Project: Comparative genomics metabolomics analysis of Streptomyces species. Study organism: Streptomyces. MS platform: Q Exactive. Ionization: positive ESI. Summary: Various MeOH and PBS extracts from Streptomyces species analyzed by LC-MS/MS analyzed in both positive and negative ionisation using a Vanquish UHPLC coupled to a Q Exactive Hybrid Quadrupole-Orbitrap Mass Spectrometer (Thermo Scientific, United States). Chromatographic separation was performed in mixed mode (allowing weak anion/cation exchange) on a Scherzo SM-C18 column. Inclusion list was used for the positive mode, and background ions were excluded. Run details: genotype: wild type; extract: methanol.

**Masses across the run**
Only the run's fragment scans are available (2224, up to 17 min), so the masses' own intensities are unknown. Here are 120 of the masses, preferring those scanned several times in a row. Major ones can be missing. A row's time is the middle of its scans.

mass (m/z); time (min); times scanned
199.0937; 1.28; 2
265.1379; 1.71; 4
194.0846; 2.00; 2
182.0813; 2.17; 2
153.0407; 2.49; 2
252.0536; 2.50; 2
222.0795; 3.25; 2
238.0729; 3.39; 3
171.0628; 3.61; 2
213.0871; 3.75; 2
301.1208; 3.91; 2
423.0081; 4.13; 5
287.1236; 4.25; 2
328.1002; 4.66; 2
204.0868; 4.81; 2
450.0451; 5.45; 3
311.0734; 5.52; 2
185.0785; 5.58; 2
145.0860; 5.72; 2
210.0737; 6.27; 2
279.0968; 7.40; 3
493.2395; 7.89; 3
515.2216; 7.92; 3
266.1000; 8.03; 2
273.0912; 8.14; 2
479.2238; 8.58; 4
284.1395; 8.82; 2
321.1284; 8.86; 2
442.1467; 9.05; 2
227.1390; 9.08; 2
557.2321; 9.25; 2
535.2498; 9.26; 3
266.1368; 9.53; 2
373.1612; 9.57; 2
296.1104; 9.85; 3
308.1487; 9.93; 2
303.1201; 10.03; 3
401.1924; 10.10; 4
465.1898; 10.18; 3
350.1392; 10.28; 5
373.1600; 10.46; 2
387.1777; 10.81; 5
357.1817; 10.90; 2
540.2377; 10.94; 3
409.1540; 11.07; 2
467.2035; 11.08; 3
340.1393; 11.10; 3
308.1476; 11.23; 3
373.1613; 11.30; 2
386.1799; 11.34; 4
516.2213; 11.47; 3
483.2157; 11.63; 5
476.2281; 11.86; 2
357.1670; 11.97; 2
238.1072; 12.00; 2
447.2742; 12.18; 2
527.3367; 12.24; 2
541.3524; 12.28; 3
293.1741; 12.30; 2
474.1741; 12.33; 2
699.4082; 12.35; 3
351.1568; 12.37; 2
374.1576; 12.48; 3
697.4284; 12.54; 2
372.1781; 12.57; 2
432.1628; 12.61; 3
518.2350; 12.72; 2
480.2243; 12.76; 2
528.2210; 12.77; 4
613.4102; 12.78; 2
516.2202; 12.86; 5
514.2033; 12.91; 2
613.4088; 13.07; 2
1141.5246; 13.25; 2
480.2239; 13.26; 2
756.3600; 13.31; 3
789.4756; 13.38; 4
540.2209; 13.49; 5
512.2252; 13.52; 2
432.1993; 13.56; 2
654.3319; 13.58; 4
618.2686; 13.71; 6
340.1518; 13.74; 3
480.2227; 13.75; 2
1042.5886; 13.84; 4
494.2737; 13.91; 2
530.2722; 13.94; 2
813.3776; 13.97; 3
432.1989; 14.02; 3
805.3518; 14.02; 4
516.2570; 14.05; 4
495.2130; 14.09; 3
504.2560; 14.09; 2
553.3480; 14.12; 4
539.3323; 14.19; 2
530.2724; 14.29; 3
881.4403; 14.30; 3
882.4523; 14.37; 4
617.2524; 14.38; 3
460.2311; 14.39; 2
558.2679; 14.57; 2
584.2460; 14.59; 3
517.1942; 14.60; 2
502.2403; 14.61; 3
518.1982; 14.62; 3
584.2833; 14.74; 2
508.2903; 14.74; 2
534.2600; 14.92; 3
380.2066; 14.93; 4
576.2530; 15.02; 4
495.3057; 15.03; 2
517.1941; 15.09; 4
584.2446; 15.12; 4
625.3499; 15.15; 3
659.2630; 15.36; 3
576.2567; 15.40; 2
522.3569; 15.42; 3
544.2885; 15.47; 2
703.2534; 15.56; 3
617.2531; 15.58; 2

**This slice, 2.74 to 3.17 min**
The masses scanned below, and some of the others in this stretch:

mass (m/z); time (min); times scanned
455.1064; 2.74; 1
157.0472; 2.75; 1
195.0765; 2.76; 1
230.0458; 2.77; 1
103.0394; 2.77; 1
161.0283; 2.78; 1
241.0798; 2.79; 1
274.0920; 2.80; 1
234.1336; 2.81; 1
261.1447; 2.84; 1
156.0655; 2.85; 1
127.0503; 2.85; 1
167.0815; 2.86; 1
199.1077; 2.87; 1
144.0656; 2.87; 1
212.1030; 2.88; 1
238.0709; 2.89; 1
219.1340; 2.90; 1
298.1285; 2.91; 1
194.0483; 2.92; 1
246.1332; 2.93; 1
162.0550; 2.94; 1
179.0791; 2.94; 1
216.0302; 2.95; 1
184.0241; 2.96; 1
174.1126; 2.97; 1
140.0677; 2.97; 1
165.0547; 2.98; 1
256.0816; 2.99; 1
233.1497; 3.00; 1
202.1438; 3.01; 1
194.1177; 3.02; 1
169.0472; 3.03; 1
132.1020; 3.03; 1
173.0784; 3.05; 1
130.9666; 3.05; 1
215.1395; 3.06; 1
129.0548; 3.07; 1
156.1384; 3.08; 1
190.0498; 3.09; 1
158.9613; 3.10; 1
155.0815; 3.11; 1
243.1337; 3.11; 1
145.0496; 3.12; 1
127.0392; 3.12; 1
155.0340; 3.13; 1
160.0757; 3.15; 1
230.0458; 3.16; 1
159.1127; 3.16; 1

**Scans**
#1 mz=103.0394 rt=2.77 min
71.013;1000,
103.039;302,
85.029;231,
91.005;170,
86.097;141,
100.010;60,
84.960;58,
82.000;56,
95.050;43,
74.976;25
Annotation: Precursor loses H2O to 85.029, CH4O to 71.013. By mass alone: 85.029 C4H5O2+.

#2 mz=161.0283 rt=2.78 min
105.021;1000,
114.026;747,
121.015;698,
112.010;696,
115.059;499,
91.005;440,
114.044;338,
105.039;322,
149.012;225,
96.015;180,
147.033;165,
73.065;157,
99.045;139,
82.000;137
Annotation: By mass alone: 99.045 C5H7O2+, 73.065 C4H9O+.

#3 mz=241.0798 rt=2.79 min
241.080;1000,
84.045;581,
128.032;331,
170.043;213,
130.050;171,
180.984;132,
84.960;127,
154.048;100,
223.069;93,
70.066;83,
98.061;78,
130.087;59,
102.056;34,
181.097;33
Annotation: Ranked ion formulas (unconfirmed): C8H14N2NaO5+, score 0.39. Precursor loses H2O to 223.069. By mass alone: 130.087 C6H12NO2+, 130.050 C5H8NO3+, 102.056 C4H8NO2+, 98.061 C5H8NO+, 84.045 C4H6NO+.

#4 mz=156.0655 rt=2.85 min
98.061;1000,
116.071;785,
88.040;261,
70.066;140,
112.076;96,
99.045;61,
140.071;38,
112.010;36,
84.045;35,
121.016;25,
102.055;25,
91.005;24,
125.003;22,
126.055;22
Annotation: The ion is C7H10NO3+.
Assigned peaks: m/z 70.066 C4H8N+; m/z 88.040 C3H6NO2+; m/z 98.061 C5H8NO+; m/z 99.045 C5H7O2+; m/z 112.076 C6H10NO+

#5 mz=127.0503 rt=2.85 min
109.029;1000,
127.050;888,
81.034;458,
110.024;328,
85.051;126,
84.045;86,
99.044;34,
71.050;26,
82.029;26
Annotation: C5H7N2O2+; most likely C5H6N2O2 as [M+H]+. No structure assigned.

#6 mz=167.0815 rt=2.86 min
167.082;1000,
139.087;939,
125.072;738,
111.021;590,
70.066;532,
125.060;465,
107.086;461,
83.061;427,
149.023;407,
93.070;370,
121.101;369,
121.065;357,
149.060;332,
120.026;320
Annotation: C8H11N2O2+; most likely C8H10N2O2 as [M+H]+. No structure assigned.
Possible structures for C8H10N2O2 [M+H]+ (probability): C=C1NC(=O)C2CCCN2C1=O 0.09; C=C1C(=O)N2CCCCN2C1=O 0.05; 2,3,4a,5,6,8a-hexahydrophthalazine-1,4-dione, O=C1NNC(=O)C2CCC=CC12 0.04; not listed 0.82
Assigned peaks: m/z 70.066 C4H8N+; m/z 83.061 C4H7N2+; m/z 93.070 C7H9+; m/z 125.060 C7H9O2+; m/z 125.072 C6H9N2O+; m/z 139.087 C7H11N2O+; m/z 167.082 C8H11N2O2+ precursor

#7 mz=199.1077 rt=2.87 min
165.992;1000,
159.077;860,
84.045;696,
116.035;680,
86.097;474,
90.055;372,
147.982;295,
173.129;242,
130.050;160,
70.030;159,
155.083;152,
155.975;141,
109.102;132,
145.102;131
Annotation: C9H15N2O3+; most likely C9H14N2O3 as [M+H]+. No structure assigned.
Assigned peaks: m/z 70.030 C3H4NO+; m/z 84.045 C4H6NO+; m/z 86.097 C5H12N+; m/z 90.055 C3H8NO2+; m/z 109.102 C8H13+; m/z 116.035 C4H6NO3+; m/z 130.050 C5H8NO3+; m/z 159.077 C6H11N2O3+

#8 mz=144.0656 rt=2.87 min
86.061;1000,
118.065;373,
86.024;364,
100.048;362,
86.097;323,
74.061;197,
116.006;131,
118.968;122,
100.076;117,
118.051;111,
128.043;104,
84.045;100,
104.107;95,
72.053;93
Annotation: The ion is C6H10NO3+.
Assigned peaks: m/z 74.061 C3H8NO+; m/z 84.045 C4H6NO+; m/z 86.024 C3H4NO2+; m/z 86.061 C4H8NO+; m/z 100.076 C5H10NO+; m/z 118.051 C4H8NO3+

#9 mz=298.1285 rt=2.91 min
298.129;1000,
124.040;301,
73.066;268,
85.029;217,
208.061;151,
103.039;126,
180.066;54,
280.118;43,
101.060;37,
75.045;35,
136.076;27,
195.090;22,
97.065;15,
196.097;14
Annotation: The ion is C14H20NO6+.
Assigned peaks: m/z 73.066 C4H9O+; m/z 75.045 C3H7O2+; m/z 85.029 C4H5O2+; m/z 97.065 C6H9O+; m/z 101.060 C5H9O2+; m/z 103.039 C4H7O3+; m/z 124.040 C6H6NO2+; m/z 136.076 C8H10NO+; m/z 180.066 C9H10NO3+; m/z 196.097 C10H14NO3+; m/z 208.061 C10H10NO4+; m/z 280.118 C14H18NO5+; m/z 298.129 C14H20NO6+ precursor

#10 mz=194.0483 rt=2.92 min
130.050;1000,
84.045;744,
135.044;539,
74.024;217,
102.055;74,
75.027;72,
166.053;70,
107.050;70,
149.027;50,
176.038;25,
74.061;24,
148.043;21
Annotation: C6H12NO4S+; most likely C6H11NO4S as [M+H]+. No structure assigned.
Assigned peaks: m/z 74.024 C2H4NO2+; m/z 84.045 C4H6NO+; m/z 102.055 C4H8NO2+; m/z 130.050 C5H8NO3+; m/z 149.027 C5H9O3S+; m/z 166.053 C5H12NO3S+

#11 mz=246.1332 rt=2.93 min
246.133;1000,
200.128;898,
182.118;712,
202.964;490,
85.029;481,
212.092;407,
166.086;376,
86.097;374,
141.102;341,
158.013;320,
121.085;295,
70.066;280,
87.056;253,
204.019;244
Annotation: Level 3: CAR 4:1;O | C11H19NO5 | [M+H]+.
Assigned peaks: m/z 70.066 C4H8N+; m/z 85.029 C4H5O2+; m/z 86.097 C5H12N+; m/z 166.086 C9H12NO2+; m/z 182.118 C10H16NO2+; m/z 212.092 C10H14NO4+; m/z 246.133 C11H20NO5+ precursor

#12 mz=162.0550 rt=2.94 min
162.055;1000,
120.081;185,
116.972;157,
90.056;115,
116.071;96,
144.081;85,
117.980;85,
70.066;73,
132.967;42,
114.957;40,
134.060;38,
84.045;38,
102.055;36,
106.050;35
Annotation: The ion is C9H8NO2+.

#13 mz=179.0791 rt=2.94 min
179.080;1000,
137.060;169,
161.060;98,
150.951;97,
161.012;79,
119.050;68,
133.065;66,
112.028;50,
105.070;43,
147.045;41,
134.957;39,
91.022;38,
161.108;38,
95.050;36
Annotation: Tentative composition C7H12N2NaO2+. This ion alone may not settle the call.

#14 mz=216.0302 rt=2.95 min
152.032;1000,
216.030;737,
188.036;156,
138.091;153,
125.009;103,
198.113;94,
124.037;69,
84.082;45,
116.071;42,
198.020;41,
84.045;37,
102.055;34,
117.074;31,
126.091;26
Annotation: Elutes with scan 10, and the two masses fit one molecule, C6H11NO4S, as [M+H]+ there and [M+Na]+ here. That would make the ion C6H11NNaO4S+.
Assigned peaks: m/z 84.082 C5H10N+; m/z 116.071 C5H10NO2+; m/z 124.037 C4H7NNaO2+; m/z 152.032 C5H7NNaO3+; m/z 188.036 C5H11NNaO3S+; m/z 198.020 C6H9NNaO3S+; m/z 216.030 C6H11NNaO4S+ precursor

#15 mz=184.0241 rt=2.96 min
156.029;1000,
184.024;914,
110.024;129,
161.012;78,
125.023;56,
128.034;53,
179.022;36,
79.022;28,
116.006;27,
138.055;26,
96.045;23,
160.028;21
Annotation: C7H6NO5+; most likely C7H5NO5 as [M+H]+. No structure assigned.
Possible structures for C7H5NO5 [M+H]+ (probability): Chelidamic acid, O=C(O)c1cc(=O)cc(C(=O)O)[nH]1 0.12; 6-formyloxy-4-oxo-1H-pyridine-2-carboxylic acid, O=COc1cc(=O)cc(C(=O)O)[nH]1 0.04; Enaminomycin A, NC1=C(C(=O)O)C(=O)C2OC2C1=O 0.04; not listed 0.80
Assigned peaks: m/z 110.024 C5H4NO2+; m/z 125.023 C6H5O3+; m/z 128.034 C5H6NO3+; m/z 156.029 C6H6NO4+; m/z 184.024 C7H6NO5+ precursor

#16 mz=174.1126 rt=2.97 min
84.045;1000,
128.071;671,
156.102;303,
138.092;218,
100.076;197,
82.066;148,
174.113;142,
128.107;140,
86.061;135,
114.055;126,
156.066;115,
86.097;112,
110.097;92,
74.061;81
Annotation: C8H16NO3+; most likely C8H15NO3 as [M+H]+. No structure assigned.
Possible structures for C8H15NO3 [M+H]+ (probability): CC(=O)CC(C)NC(C)C(=O)O 0.06; CC(O)C(NC1CCC1)C(=O)O (in silico) 0.05; not listed 0.89
Assigned peaks: m/z 74.061 C3H8NO+; m/z 82.066 C5H8N+; m/z 84.045 C4H6NO+; m/z 86.061 C4H8NO+; m/z 86.097 C5H12N+; m/z 100.076 C5H10NO+; m/z 110.097 C7H12N+; m/z 114.055 C5H8NO2+; m/z 128.071 C6H10NO2+; m/z 128.107 C7H14NO+; m/z 138.092 C8H12NO+; m/z 156.102 C8H14NO2+; m/z 174.113 C8H16NO3+ precursor

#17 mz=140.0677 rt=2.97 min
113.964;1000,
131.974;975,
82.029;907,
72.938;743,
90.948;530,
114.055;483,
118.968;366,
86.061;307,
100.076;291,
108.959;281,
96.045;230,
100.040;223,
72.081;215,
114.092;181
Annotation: By mass alone: 100.076 C5H10NO+, 86.061 C4H8NO+, 72.081 C4H10N+.

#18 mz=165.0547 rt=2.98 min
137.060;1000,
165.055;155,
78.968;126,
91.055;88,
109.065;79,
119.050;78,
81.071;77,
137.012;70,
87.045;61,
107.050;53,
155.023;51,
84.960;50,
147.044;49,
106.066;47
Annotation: The ion is C9H9O3+.
Assigned peaks: m/z 81.071 C6H9+; m/z 91.055 C7H7+; m/z 107.050 C7H7O+; m/z 109.065 C7H9O+; m/z 119.050 C8H7O+; m/z 137.060 C8H9O2+; m/z 147.044 C9H7O2+; m/z 165.055 C9H9O3+ precursor

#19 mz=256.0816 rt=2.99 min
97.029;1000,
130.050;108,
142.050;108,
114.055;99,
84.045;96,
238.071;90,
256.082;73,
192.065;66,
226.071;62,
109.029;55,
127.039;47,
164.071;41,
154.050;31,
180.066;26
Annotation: The ion is C11H14NO6+.
Assigned peaks: m/z 84.045 C4H6NO+; m/z 97.029 C5H5O2+; m/z 109.029 C6H5O2+; m/z 114.055 C5H8NO2+; m/z 127.039 C6H7O3+; m/z 130.050 C5H8NO3+; m/z 142.050 C6H8NO3+; m/z 164.071 C9H10NO2+; m/z 192.065 C10H10NO3+; m/z 226.071 C10H12NO5+; m/z 238.071 C11H12NO5+; m/z 256.082 C11H14NO6+ precursor

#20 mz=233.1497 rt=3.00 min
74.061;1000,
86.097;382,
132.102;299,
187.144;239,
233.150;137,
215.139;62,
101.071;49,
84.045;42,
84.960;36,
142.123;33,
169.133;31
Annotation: C10H21N2O4+; most likely C10H20N2O4 as [M+H]+. No structure assigned.
Assigned peaks: m/z 74.061 C3H8NO+; m/z 84.045 C4H6NO+; m/z 86.097 C5H12N+; m/z 101.071 C4H9N2O+; m/z 132.102 C6H14NO2+; m/z 187.144 C9H19N2O2+; m/z 215.139 C10H19N2O3+; m/z 233.150 C10H21N2O4+ precursor

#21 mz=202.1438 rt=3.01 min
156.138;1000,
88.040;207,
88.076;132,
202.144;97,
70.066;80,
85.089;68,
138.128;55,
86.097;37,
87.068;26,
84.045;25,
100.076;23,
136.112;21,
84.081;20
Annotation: C10H20NO3+; most likely C10H19NO3 as [M+H]+. No structure assigned.
Possible structures for C10H19NO3 [M+H]+ (probability): CC(=O)C(C)NC(CC(C)C)C(=O)O (in silico) 0.08; CCC(C)C(NC(C)C(C)=O)C(=O)O (in silico) 0.07; not listed 0.85
Assigned peaks: m/z 70.066 C4H8N+; m/z 88.040 C3H6NO2+; m/z 88.076 C4H10NO+; m/z 138.128 C9H16N+; m/z 156.138 C9H18NO+; m/z 202.144 C10H20NO3+ precursor

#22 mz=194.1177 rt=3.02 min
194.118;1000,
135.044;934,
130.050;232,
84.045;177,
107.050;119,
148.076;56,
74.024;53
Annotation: The ion is C11H16NO2+.
Assigned peaks: m/z 74.024 C2H4NO2+; m/z 84.045 C4H6NO+; m/z 107.050 C7H7O+; m/z 135.044 C8H7O2+; m/z 148.076 C9H10NO+; m/z 194.118 C11H16NO2+ precursor

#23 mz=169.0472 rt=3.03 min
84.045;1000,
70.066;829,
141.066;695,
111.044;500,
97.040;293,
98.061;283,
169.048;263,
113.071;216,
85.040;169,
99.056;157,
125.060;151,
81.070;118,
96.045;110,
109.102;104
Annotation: By mass alone: 99.056 C4H7N2O+, 97.040 C4H5N2O+, 96.045 C5H6NO+.

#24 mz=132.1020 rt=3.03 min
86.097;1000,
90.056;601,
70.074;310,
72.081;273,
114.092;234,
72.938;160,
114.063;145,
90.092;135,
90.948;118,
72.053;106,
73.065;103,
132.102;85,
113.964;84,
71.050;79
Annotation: The ion is C6H14NO2+. May be an in-source fragment.
Assigned peaks: m/z 71.050 C4H7O+; m/z 72.081 C4H10N+; m/z 73.065 C4H9O+; m/z 86.097 C5H12N+; m/z 90.056 C3H8NO2+; m/z 90.092 C4H12NO+; m/z 114.092 C6H12NO+; m/z 132.102 C6H14NO2+ precursor

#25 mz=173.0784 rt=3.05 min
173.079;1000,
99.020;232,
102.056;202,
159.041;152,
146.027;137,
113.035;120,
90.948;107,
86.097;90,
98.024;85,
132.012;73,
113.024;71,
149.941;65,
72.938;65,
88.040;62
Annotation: By mass alone: 113.035 C4H5N2O2+, 113.024 C5H5O3+, 102.056 C4H8NO2+, 99.020 C3H3N2O2+, 98.024 C4H4NO2+.

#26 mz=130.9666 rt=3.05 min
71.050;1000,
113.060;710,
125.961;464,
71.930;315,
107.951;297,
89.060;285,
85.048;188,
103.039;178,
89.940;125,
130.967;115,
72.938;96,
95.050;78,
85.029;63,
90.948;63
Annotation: Probably not a sample metabolite as such: iron adduct ion, FeC2H5NO2+. This scan alone may not settle the call.

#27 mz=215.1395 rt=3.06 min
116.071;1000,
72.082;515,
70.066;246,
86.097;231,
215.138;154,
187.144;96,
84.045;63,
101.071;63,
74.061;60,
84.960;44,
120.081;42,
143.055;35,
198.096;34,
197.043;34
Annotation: Likely Valylproline, CC(C)C(N)C(=O)N1CCCC1C(=O)O or a close isomer (C10H18N2O3, [M+H]+). Likely class: Carboxylic acids and derivatives.
Assigned peaks: m/z 70.066 C4H8N+; m/z 72.082 C4H10N+; m/z 74.061 C3H8NO+; m/z 84.045 C4H6NO+; m/z 86.097 C5H12N+; m/z 101.071 C4H9N2O+; m/z 116.071 C5H10NO2+; m/z 120.081 C8H10N+; m/z 187.144 C9H19N2O2+; m/z 215.138 C10H19N2O3+ precursor

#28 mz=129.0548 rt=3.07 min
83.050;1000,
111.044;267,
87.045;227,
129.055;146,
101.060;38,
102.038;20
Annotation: The ion is C6H9O3+.
Assigned peaks: m/z 83.050 C5H7O+; m/z 87.045 C4H7O2+; m/z 111.044 C6H7O2+; m/z 129.055 C6H9O3+ precursor

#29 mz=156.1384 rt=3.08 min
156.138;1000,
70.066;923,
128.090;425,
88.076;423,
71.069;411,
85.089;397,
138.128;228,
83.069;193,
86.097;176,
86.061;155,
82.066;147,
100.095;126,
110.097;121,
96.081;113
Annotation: C9H18NO+; most likely C9H17NO as [M+H]+. No structure assigned.
Assigned peaks: m/z 70.066 C4H8N+; m/z 82.066 C5H8N+; m/z 86.061 C4H8NO+; m/z 86.097 C5H12N+; m/z 88.076 C4H10NO+; m/z 96.081 C6H10N+; m/z 110.097 C7H12N+; m/z 138.128 C9H16N+; m/z 156.138 C9H18NO+ precursor

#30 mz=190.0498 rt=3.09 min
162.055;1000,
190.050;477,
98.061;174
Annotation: [M+H]+ of C10H7NO3, probably Kynurenic acid, O=C(O)c1cc(=O)c2ccccc2[nH]1.
Possible structures for C10H7NO3 [M+H]+ (probability): Kynurenic acid, O=C(O)c1cc(=O)c2ccccc2[nH]1 0.78; 8-hydroxy-2-quinolinecarboxylic acid, O=C(O)c1ccc2cccc(O)c2n1 0.03; not listed 0.19
Assigned peaks: m/z 162.055 C9H8NO2+; m/z 190.050 C10H8NO3+ precursor

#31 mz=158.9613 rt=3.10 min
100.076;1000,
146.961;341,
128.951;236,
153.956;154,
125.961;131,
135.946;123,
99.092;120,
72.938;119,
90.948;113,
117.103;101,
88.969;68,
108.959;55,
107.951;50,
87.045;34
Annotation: Reads as salt cluster ion.

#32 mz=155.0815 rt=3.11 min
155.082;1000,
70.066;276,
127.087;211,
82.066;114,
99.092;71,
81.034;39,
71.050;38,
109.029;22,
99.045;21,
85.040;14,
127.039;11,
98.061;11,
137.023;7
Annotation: [M+H]+ of C7H10N2O2: Cyclo-prolylglycine, O=C1NCC(=O)N2CCCC12, or an isomer much like it. Likely class: Carboxylic acids and derivatives.
Assigned peaks: m/z 70.066 C4H8N+; m/z 71.050 C4H7O+; m/z 81.034 C5H5O+; m/z 82.066 C5H8N+; m/z 85.040 C3H5N2O+; m/z 98.061 C5H8NO+; m/z 99.045 C5H7O2+; m/z 99.092 C5H11N2+; m/z 109.029 C6H5O2+; m/z 127.087 C6H11N2O+; m/z 155.082 C7H11N2O2+ precursor

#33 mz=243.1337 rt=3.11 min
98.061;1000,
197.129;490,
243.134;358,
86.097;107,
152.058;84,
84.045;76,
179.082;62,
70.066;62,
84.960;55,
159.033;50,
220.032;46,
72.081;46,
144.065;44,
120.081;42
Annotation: The ion is C11H19N2O4+. This scan alone may not settle the call.
Possible structures (probability): Pyroglutamylleucine, CC(C)CC(NC(=O)C1CCC(=O)N1)C(=O)O as [M+H]+ 0.04; CC(C)CC1NC(=O)C(CCC(=O)O)NC1=O as [M+H]+ 0.03; PyroglutamylIsoleucine, CCC(C)C(NC(=O)C1CCC(=O)N1)C(=O)O as [M+H]+ 0.03; glutamylisoleucine, CCC(C)C(NC(=O)C(N)CCC(=O)O)C(=O)O as [M+H-H2O]+ 0.03; not listed 0.87
Assigned peaks: m/z 70.066 C4H8N+; m/z 72.081 C4H10N+; m/z 84.045 C4H6NO+; m/z 86.097 C5H12N+; m/z 98.061 C5H8NO+; m/z 120.081 C8H10N+; m/z 144.065 C6H10NO3+; m/z 179.082 C9H11N2O2+; m/z 197.129 C10H17N2O2+; m/z 243.134 C11H19N2O4+ precursor

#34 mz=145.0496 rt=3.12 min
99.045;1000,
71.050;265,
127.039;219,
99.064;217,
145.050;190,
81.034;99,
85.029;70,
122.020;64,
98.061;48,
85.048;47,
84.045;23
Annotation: The ion is C6H9O4+.
Assigned peaks: m/z 71.050 C4H7O+; m/z 81.034 C5H5O+; m/z 85.029 C4H5O2+; m/z 99.045 C5H7O2+; m/z 127.039 C6H7O3+; m/z 145.050 C6H9O4+ precursor

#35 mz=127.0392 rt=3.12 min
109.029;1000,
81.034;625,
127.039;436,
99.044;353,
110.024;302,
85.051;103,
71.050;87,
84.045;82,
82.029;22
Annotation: The ion is C6H7O3+.
Assigned peaks: m/z 71.050 C4H7O+; m/z 81.034 C5H5O+; m/z 99.044 C5H7O2+; m/z 109.029 C6H5O2+; m/z 127.039 C6H7O3+ precursor

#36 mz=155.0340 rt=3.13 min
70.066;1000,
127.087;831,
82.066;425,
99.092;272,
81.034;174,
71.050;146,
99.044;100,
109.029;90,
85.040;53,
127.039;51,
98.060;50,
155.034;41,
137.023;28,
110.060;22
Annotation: Precursor loses C2H2O3 to 81.034. By mass alone: 127.039 C6H7O3+, 109.029 C6H5O2+, 99.044 C5H7O2+, 85.040 C3H5N2O+, 81.034 C5H5O+, 71.050 C4H7O+.

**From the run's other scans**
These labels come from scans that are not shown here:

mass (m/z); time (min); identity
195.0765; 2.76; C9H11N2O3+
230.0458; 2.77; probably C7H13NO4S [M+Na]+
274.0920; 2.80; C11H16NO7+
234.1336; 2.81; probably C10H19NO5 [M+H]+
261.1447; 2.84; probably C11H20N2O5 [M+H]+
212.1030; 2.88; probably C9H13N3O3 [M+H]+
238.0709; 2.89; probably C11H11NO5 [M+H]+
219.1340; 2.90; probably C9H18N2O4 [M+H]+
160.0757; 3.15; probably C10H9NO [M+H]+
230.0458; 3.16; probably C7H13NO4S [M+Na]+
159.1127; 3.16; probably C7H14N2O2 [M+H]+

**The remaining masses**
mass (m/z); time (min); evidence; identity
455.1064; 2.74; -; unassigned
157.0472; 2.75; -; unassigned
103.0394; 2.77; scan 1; unassigned
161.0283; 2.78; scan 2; unassigned
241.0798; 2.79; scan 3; unassigned
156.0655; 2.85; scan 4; C7H10NO3+
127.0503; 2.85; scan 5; probably C5H6N2O2 [M+H]+
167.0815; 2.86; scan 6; probably C8H10N2O2 [M+H]+
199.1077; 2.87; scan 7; probably C9H14N2O3 [M+H]+
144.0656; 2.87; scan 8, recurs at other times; C6H10NO3+ (perhaps background, or a peak's tail)
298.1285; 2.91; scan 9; C14H20NO6+
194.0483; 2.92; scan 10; probably C6H11NO4S [M+H]+
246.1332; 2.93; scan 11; CAR 4:1;O, C11H19NO5 [M+H]+
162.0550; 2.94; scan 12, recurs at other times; probably C9H8NO2+ (perhaps background, or a peak's tail)
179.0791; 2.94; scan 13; tentatively C7H12N2NaO2+
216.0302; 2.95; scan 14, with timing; probably [M+Na]+ of the molecule that gives 194.0483 (C6H11NO4S)
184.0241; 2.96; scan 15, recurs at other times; probably C7H5NO5 [M+H]+ (perhaps background, or a peak's tail)
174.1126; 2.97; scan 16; probably C8H15NO3 [M+H]+
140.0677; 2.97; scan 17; unassigned
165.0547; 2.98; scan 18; C9H9O3+
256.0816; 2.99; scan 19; C11H14NO6+
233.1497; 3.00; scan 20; probably C10H20N2O4 [M+H]+
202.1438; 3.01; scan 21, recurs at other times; probably C10H19NO3 [M+H]+ (perhaps background, or a peak's tail)
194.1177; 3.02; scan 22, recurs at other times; C11H16NO2+ (perhaps background, or a peak's tail)
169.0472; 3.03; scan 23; unassigned
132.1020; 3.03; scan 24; C6H14NO2+
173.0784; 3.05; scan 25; unassigned
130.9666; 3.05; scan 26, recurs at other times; probably an iron adduct ion (perhaps background, or a peak's tail)
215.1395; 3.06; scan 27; likely Valylproline or an isomer, C10H18N2O3 [M+H]+
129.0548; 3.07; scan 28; C6H9O3+
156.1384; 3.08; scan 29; probably C9H17NO [M+H]+
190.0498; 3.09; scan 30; likely Kynurenic acid, C10H7NO3 [M+H]+
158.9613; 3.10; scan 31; probably a salt cluster ion
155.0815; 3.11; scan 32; Cyclo-prolylglycine or an isomer, C7H10N2O2 [M+H]+
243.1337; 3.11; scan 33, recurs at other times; probably C11H19N2O4+ (perhaps background, or a peak's tail)
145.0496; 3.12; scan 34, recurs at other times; C6H9O4+ (perhaps background, or a peak's tail)
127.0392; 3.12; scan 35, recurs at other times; C6H7O3+ (perhaps background, or a peak's tail)
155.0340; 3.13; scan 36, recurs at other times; unassigned (perhaps background, or a peak's tail)

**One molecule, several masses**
- At 2.92 min, 2 masses probably come from one molecule, C6H11NO4S: 194.0483 [M+H]+ and 216.0302 [M+Na]+.